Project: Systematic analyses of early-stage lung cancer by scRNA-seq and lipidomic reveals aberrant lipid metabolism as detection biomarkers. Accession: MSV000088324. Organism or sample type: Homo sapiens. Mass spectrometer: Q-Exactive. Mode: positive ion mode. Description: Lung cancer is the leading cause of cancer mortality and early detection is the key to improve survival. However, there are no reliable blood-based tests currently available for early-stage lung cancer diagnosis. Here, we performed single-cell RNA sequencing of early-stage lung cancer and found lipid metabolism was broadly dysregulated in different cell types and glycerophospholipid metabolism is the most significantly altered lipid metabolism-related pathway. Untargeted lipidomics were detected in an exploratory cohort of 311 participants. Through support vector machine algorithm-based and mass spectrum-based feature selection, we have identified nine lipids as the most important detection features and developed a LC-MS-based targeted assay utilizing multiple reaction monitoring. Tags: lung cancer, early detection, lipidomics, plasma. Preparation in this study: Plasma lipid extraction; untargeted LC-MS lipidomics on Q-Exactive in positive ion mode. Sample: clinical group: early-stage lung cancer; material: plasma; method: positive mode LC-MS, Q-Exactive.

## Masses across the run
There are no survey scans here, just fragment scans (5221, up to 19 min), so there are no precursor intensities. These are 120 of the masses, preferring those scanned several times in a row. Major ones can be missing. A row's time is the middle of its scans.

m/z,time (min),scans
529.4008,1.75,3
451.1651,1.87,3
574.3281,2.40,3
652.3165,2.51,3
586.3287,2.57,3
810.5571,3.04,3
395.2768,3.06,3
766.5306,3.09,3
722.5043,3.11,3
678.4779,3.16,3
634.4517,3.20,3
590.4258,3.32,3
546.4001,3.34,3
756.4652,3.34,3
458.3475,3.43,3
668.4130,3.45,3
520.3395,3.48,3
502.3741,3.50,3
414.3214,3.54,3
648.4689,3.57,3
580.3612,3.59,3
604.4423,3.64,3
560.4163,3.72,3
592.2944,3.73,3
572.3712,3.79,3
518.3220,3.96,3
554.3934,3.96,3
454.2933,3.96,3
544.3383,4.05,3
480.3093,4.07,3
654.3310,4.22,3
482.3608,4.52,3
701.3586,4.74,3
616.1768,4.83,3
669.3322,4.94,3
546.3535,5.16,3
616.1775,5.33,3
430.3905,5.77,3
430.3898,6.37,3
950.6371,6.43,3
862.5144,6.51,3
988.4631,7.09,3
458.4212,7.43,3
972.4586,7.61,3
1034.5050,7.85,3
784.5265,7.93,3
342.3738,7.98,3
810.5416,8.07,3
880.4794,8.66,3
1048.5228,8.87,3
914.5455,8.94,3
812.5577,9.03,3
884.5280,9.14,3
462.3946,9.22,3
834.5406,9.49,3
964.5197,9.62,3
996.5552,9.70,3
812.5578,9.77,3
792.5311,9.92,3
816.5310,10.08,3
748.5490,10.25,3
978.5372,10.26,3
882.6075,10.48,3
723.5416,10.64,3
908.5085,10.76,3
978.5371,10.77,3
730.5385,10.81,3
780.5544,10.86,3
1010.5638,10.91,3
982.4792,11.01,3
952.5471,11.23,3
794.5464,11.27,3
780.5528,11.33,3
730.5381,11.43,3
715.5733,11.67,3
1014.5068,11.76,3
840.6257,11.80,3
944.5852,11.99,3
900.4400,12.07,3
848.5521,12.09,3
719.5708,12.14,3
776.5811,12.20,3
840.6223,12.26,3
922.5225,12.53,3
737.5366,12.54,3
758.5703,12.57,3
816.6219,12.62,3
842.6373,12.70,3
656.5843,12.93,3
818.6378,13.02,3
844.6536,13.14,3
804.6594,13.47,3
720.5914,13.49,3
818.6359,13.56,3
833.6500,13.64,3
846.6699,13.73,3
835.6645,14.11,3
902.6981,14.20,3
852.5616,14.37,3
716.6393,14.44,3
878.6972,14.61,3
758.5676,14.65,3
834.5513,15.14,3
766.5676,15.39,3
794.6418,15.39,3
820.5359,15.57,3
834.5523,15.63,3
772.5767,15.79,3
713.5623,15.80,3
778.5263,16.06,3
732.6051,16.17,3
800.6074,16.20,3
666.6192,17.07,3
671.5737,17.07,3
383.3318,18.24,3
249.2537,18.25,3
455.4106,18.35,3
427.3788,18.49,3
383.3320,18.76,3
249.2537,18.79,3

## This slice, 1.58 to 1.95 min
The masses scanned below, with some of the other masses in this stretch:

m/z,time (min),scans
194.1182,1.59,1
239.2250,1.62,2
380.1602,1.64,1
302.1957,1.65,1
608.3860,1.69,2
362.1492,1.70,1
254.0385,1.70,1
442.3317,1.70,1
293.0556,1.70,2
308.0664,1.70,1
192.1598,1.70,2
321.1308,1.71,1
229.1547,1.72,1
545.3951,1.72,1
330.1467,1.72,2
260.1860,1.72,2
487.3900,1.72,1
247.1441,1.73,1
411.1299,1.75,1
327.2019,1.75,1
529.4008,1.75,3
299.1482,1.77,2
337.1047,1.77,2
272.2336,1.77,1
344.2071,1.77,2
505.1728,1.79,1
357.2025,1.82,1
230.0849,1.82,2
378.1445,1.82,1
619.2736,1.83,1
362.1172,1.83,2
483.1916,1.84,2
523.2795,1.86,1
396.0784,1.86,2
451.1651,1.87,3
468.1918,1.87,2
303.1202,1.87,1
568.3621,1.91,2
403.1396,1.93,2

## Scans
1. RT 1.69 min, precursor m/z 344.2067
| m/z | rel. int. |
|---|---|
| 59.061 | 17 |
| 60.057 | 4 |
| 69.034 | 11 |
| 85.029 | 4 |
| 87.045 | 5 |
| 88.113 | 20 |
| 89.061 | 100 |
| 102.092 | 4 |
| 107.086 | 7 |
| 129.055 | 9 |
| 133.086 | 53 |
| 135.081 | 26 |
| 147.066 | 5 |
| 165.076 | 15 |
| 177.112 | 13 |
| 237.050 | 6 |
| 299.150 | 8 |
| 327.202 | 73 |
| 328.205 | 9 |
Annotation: By mass alone: 107.086 C8H11+, 89.061 C4H9O2+, 88.113 C5H14N+, 59.061 C2H7N2+. Possible markers: 89.061 (polyethylene glycol unit). No formula scored well. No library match.

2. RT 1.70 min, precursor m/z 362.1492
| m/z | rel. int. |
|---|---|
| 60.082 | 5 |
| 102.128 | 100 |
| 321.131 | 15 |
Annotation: By mass alone: 102.128 C6H16N+. Candidate ion formulas, none certain: C21H20N3O3+, score 0.28. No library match.

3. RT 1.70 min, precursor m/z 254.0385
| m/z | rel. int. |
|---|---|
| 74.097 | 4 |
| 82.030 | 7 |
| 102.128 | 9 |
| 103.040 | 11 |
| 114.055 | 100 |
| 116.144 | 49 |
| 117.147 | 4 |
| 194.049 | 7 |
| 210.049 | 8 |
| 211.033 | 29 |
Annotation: Neutral losses: HNCO to 211.033. By mass alone: 103.040 C4H7O3+. No formula scored well. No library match.

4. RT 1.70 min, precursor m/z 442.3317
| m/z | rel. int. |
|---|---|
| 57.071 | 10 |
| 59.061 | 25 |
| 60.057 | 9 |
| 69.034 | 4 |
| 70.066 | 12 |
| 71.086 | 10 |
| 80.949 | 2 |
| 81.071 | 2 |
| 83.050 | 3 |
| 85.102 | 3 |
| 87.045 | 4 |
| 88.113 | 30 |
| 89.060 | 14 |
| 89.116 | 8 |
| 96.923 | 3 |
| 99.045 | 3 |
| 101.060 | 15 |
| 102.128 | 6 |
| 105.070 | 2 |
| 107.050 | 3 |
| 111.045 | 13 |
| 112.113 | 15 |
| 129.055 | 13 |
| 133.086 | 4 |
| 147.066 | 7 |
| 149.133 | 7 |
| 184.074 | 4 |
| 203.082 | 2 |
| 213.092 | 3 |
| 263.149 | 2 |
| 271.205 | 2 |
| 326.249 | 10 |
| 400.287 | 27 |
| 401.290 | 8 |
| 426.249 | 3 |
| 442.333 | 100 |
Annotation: Neutral losses: C3H6 to 400.287. By mass alone: 149.133 C11H17+, 112.113 C7H14N+, 105.070 C8H9+, 102.128 C6H16N+, 89.060 C4H9O2+, 88.113 C5H14N+, 87.045 C4H7O2+, 85.102 C6H13+, 81.071 C6H9+, 71.086 C5H11+, 70.066 C4H8N+, 59.061 C2H7N2+, 57.071 C4H9+. Possible markers: 89.060 (polyethylene glycol unit), 70.066 (proline immonium). No formula scored well. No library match.

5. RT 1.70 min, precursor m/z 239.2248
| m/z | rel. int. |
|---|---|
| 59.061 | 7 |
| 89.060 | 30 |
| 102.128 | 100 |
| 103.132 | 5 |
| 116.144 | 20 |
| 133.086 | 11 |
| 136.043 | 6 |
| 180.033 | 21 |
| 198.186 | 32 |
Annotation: By mass alone: 116.144 C7H18N+, 102.128 C6H16N+, 59.061 C2H7N2+. No formula scored well. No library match.

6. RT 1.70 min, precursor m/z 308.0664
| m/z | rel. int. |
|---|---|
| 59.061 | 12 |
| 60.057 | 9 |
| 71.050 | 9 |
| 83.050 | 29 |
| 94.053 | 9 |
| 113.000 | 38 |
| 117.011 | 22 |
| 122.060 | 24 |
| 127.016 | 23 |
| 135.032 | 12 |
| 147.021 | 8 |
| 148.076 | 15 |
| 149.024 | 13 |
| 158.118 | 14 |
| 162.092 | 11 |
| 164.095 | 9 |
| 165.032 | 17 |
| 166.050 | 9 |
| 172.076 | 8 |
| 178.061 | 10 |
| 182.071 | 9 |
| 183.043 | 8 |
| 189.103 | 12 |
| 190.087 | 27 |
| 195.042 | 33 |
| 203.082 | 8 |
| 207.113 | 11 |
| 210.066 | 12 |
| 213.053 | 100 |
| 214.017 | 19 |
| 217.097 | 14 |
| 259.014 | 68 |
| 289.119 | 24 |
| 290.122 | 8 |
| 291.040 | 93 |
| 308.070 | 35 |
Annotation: Neutral losses: NH3 to 291.040. By mass alone: 59.061 C2H7N2+. Candidate ion formulas, none certain: C13H16ClNNaO4+, score 0.18. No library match.

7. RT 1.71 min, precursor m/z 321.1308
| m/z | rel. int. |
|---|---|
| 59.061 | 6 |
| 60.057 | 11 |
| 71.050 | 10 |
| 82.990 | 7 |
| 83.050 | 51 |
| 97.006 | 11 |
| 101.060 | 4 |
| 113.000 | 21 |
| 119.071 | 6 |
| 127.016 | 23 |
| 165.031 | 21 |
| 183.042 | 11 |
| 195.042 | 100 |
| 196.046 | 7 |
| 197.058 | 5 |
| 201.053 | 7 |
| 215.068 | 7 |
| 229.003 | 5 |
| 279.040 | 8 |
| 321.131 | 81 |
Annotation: By mass alone: 119.071 C5H11O3+, 59.061 C2H7N2+. No formula scored well. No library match.

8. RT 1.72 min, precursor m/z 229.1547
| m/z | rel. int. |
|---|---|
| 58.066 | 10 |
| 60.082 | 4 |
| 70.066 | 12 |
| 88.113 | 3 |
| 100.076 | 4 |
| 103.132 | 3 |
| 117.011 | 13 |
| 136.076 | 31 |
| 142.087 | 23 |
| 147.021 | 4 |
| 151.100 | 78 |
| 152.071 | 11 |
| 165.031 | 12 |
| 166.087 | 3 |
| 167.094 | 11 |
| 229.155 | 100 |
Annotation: Composition C11H21N2O3+; not identified further. This scan alone may not settle the call. Estimated probability 0.93.
Structure candidates for C11H20N2O3 [M]+, most likely first:
- Tmap, CC(C(=O)N1CCCC1C(=O)[O-])[N+](C)(C)C 0.14
- something else 0.86
Peaks:
- 229.155 C11H21N2O3+ precursor
- 167.094 C9H13NO2+•
- 166.087 C9H12NO2+
- 152.071 C8H10NO2+
- 151.100 C9H13NO+•
- 142.087 C7H12NO2+ (loss of C4H9NO)
- 136.076 C8H10NO+
- 100.076 C5H10NO+
- 88.113 C5H14N+
- 70.066 C4H8N+
- 60.082 C3H10N+
- 58.066 C3H8N+

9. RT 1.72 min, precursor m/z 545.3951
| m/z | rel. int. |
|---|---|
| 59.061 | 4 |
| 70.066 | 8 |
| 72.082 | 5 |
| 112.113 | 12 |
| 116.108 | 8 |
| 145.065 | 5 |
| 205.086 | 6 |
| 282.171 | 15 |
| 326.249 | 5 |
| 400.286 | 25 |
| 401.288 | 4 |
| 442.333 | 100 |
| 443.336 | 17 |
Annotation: Best ion formula, uncertain: C32H53N2O5+. Estimated probability 0.61.
Peaks:
- 442.333 C28H44NO3+
- 400.286 C25H38NO3+
- 326.249 C22H32NO+
- 282.171 C15H24NO4+
- 205.086 C12H13O3+
- 145.065 C10H9O+
- 116.108 C6H14NO+
- 112.113 C7H14N+
- 72.082 C4H10N+
- 70.066 C4H8N+
- 59.061 C2H7N2+

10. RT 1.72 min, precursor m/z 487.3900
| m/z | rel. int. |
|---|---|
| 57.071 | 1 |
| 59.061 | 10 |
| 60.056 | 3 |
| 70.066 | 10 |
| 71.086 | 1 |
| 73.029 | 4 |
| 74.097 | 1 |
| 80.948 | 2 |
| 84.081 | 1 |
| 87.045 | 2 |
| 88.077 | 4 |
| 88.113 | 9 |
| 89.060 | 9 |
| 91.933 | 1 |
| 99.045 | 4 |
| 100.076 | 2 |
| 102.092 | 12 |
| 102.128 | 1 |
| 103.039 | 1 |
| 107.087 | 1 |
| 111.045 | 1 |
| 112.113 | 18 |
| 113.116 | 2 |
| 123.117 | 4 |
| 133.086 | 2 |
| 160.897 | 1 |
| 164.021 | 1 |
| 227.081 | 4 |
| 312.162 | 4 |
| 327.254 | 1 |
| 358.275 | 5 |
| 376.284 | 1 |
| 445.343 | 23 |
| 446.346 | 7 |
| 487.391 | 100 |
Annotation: Tentatively C=CC[N+]1(C2CC3C4CCC5CC(O)C(N6CCOCC6)CC5(C)C4CCC3(C)C2O)CCCC1 (C30H51N2O3, [M]+). Estimated probability 0.68. Class: Steroids and steroid derivatives.
Structure candidates for C30H51N2O3 [M]+, most likely first:
- C=CC[N+]1(C2CC3C4CCC5CC(O)C(N6CCOCC6)CC5(C)C4CCC3(C)C2O)CCCC1 0.68
- something else 0.32
Peaks:
- 487.391 C30H51N2O3+ precursor
- 445.343 C27H45N2O3+ (loss of C3H6)
- 376.284 C23H38NO3+
- 358.275 C23H36NO2+
- 123.117 C9H15+
- 112.113 C7H14N+
- 111.045 C6H7O2+
- 107.087 C8H11+
- 103.039 C4H7O3+
- 102.128 C6H16N+
- 102.092 C5H12NO+
- 100.076 C5H10NO+
- 99.045 C5H7O2+
- 88.113 C5H14N+
- 88.077 C4H10NO+
- 87.045 C4H7O2+
- 84.081 C5H10N+
- 74.097 C4H12N+
- 73.029 C3H5O2+
- 71.086 C5H11+
- 70.066 C4H8N+
- 59.061 C2H7N2+
- 57.071 C4H9+

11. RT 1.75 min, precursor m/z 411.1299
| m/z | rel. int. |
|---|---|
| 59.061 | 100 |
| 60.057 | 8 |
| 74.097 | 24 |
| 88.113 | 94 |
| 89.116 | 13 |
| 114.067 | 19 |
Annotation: By mass alone: 88.113 C5H14N+, 74.097 C4H12N+, 59.061 C2H7N2+. Candidate ion formulas, none certain: C20H19N4O6+, score 0.20. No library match.

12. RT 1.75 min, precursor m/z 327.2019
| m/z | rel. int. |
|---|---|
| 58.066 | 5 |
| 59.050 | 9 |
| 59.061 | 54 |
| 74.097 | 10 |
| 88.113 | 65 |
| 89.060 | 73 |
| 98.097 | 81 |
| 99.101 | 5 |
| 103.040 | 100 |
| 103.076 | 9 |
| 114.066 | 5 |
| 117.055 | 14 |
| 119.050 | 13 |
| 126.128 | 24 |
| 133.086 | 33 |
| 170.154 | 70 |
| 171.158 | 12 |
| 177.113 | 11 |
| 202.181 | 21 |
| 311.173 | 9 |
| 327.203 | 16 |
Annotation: Likely heptaethylene glycol, OCCOCCOCCOCCOCCOCCOCCO (C14H30O8, [M+H]+). Much of the strong signal is not assigned to this ion.

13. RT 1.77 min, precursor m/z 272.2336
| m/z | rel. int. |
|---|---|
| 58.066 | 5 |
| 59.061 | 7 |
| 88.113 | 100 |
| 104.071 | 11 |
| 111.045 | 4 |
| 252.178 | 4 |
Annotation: By mass alone: 104.071 C4H10NO2+, 88.113 C5H14N+, 59.061 C2H7N2+. Candidate ion formulas, none certain: C14H30N3O2+, score 0.25. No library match.

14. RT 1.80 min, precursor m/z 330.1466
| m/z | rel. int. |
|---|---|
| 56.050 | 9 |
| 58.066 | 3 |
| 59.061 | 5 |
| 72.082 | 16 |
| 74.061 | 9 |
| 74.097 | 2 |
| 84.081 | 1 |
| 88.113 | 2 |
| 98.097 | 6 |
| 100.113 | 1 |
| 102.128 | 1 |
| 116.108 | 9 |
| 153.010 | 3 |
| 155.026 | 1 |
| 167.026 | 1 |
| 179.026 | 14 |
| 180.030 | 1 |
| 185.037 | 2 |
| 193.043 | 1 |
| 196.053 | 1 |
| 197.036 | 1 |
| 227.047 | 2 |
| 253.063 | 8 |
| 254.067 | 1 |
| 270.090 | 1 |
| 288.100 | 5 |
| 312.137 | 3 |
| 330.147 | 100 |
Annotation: Neutral losses: H2O to 312.137, C3H6 to 288.100. By mass alone: 100.113 C6H14N+, 98.097 C6H12N+, 88.113 C5H14N+, 84.081 C5H10N+, 74.097 C4H12N+, 74.061 C3H8NO+, 72.082 C4H10N+, 59.061 C2H7N2+, 58.066 C3H8N+, 56.050 C3H6N+. Candidate ion formulas, none certain: C17H20N3O4+, score 0.14. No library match. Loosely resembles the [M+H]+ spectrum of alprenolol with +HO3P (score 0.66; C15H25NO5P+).

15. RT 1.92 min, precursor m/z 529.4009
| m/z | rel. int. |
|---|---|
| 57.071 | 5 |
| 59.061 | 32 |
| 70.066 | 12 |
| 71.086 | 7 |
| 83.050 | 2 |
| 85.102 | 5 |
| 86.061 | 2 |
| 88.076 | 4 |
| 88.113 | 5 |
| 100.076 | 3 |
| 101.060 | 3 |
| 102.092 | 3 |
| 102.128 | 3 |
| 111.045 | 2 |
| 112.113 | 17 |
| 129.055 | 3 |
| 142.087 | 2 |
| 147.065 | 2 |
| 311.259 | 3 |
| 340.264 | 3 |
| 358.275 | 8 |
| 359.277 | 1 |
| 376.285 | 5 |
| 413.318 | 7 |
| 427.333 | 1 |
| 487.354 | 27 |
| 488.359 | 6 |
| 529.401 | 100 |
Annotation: Ion C32H53N2O4+, likely [M]+ of C32H53N2O4; structure open. Estimated probability 0.98. Class: Steroids and steroid derivatives.
Peaks:
- 529.401 C32H53N2O4+ precursor
- 487.354 C29H47N2O4+ (loss of C3H6)
- 427.333 C27H43N2O2+
- 413.318 C26H41N2O2+
- 376.285 C23H38NO3+
- 358.275 C23H36NO2+
- 340.264 C23H34NO+
- 311.259 C19H35O3+
- 147.065 C6H11O4+
- 142.087 C7H12NO2+
- 129.055 C6H9O3+
- 112.113 C7H14N+
- 111.045 C6H7O2+
- 102.128 C6H16N+
- 102.092 C5H12NO+
- 101.060 C5H9O2+
- 100.076 C5H10NO+
- 88.113 C5H14N+
- 88.076 C4H10NO+
- 86.061 C4H8NO+
- 85.102 C6H13+
- 83.050 C5H7O+
- 71.086 C5H11+
- 70.066 C4H8N+
- 59.061 C2H7N2+
- 57.071 C4H9+

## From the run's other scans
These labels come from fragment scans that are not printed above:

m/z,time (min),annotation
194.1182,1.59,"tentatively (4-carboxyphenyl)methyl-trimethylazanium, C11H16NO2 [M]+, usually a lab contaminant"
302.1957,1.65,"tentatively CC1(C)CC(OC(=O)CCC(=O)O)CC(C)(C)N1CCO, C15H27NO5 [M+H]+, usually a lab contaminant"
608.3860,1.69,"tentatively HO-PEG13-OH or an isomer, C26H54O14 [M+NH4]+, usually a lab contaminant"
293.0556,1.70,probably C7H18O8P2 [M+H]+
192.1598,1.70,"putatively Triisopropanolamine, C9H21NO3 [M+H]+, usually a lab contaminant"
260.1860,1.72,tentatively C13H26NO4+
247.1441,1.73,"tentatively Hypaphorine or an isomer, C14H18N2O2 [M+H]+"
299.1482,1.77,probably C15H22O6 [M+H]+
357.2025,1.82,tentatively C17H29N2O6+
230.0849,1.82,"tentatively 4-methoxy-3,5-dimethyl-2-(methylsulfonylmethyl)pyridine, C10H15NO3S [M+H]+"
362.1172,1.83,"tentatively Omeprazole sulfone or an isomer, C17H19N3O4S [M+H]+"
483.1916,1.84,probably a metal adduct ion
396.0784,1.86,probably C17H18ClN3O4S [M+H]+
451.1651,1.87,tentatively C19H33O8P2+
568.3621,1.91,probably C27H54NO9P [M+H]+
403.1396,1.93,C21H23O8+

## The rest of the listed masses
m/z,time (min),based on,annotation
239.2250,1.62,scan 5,not assigned
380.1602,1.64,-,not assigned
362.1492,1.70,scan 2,not assigned
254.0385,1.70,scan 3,not assigned
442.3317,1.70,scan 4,not assigned
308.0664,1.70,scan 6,not assigned
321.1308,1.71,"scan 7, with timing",probably [M+Na]+ of the molecule that gives 299.1482 (C15H22O6)
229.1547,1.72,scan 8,probably C11H21N2O3+
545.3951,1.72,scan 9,tentatively C32H53N2O5+
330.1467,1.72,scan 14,not assigned
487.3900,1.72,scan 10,"tentatively C=CC[N+]1(C2CC3C4CCC5CC(O)C(N6CCOCC6)CC5(C)C4CCC3(C)C2O)CCCC1, C30H51N2O3 [M]+"
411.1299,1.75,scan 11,not assigned
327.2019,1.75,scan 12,"likely heptaethylene glycol, C14H30O8 [M+H]+ (the spectrum may be mixed), usually a lab contaminant"
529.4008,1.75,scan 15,probably C32H53N2O4 [M]+
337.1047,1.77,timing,probably [M+K]+ of the molecule that gives 299.1482 (C15H22O6)
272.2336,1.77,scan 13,not assigned
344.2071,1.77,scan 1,not assigned
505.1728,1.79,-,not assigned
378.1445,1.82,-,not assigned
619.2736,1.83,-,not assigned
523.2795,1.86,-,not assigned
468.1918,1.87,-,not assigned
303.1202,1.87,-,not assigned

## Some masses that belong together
- At 1.77 min, 3 masses probably come from one molecule, C15H22O6: 299.1482 [M+H]+, 321.1308 [M+Na]+ and 337.1047 [M+K]+.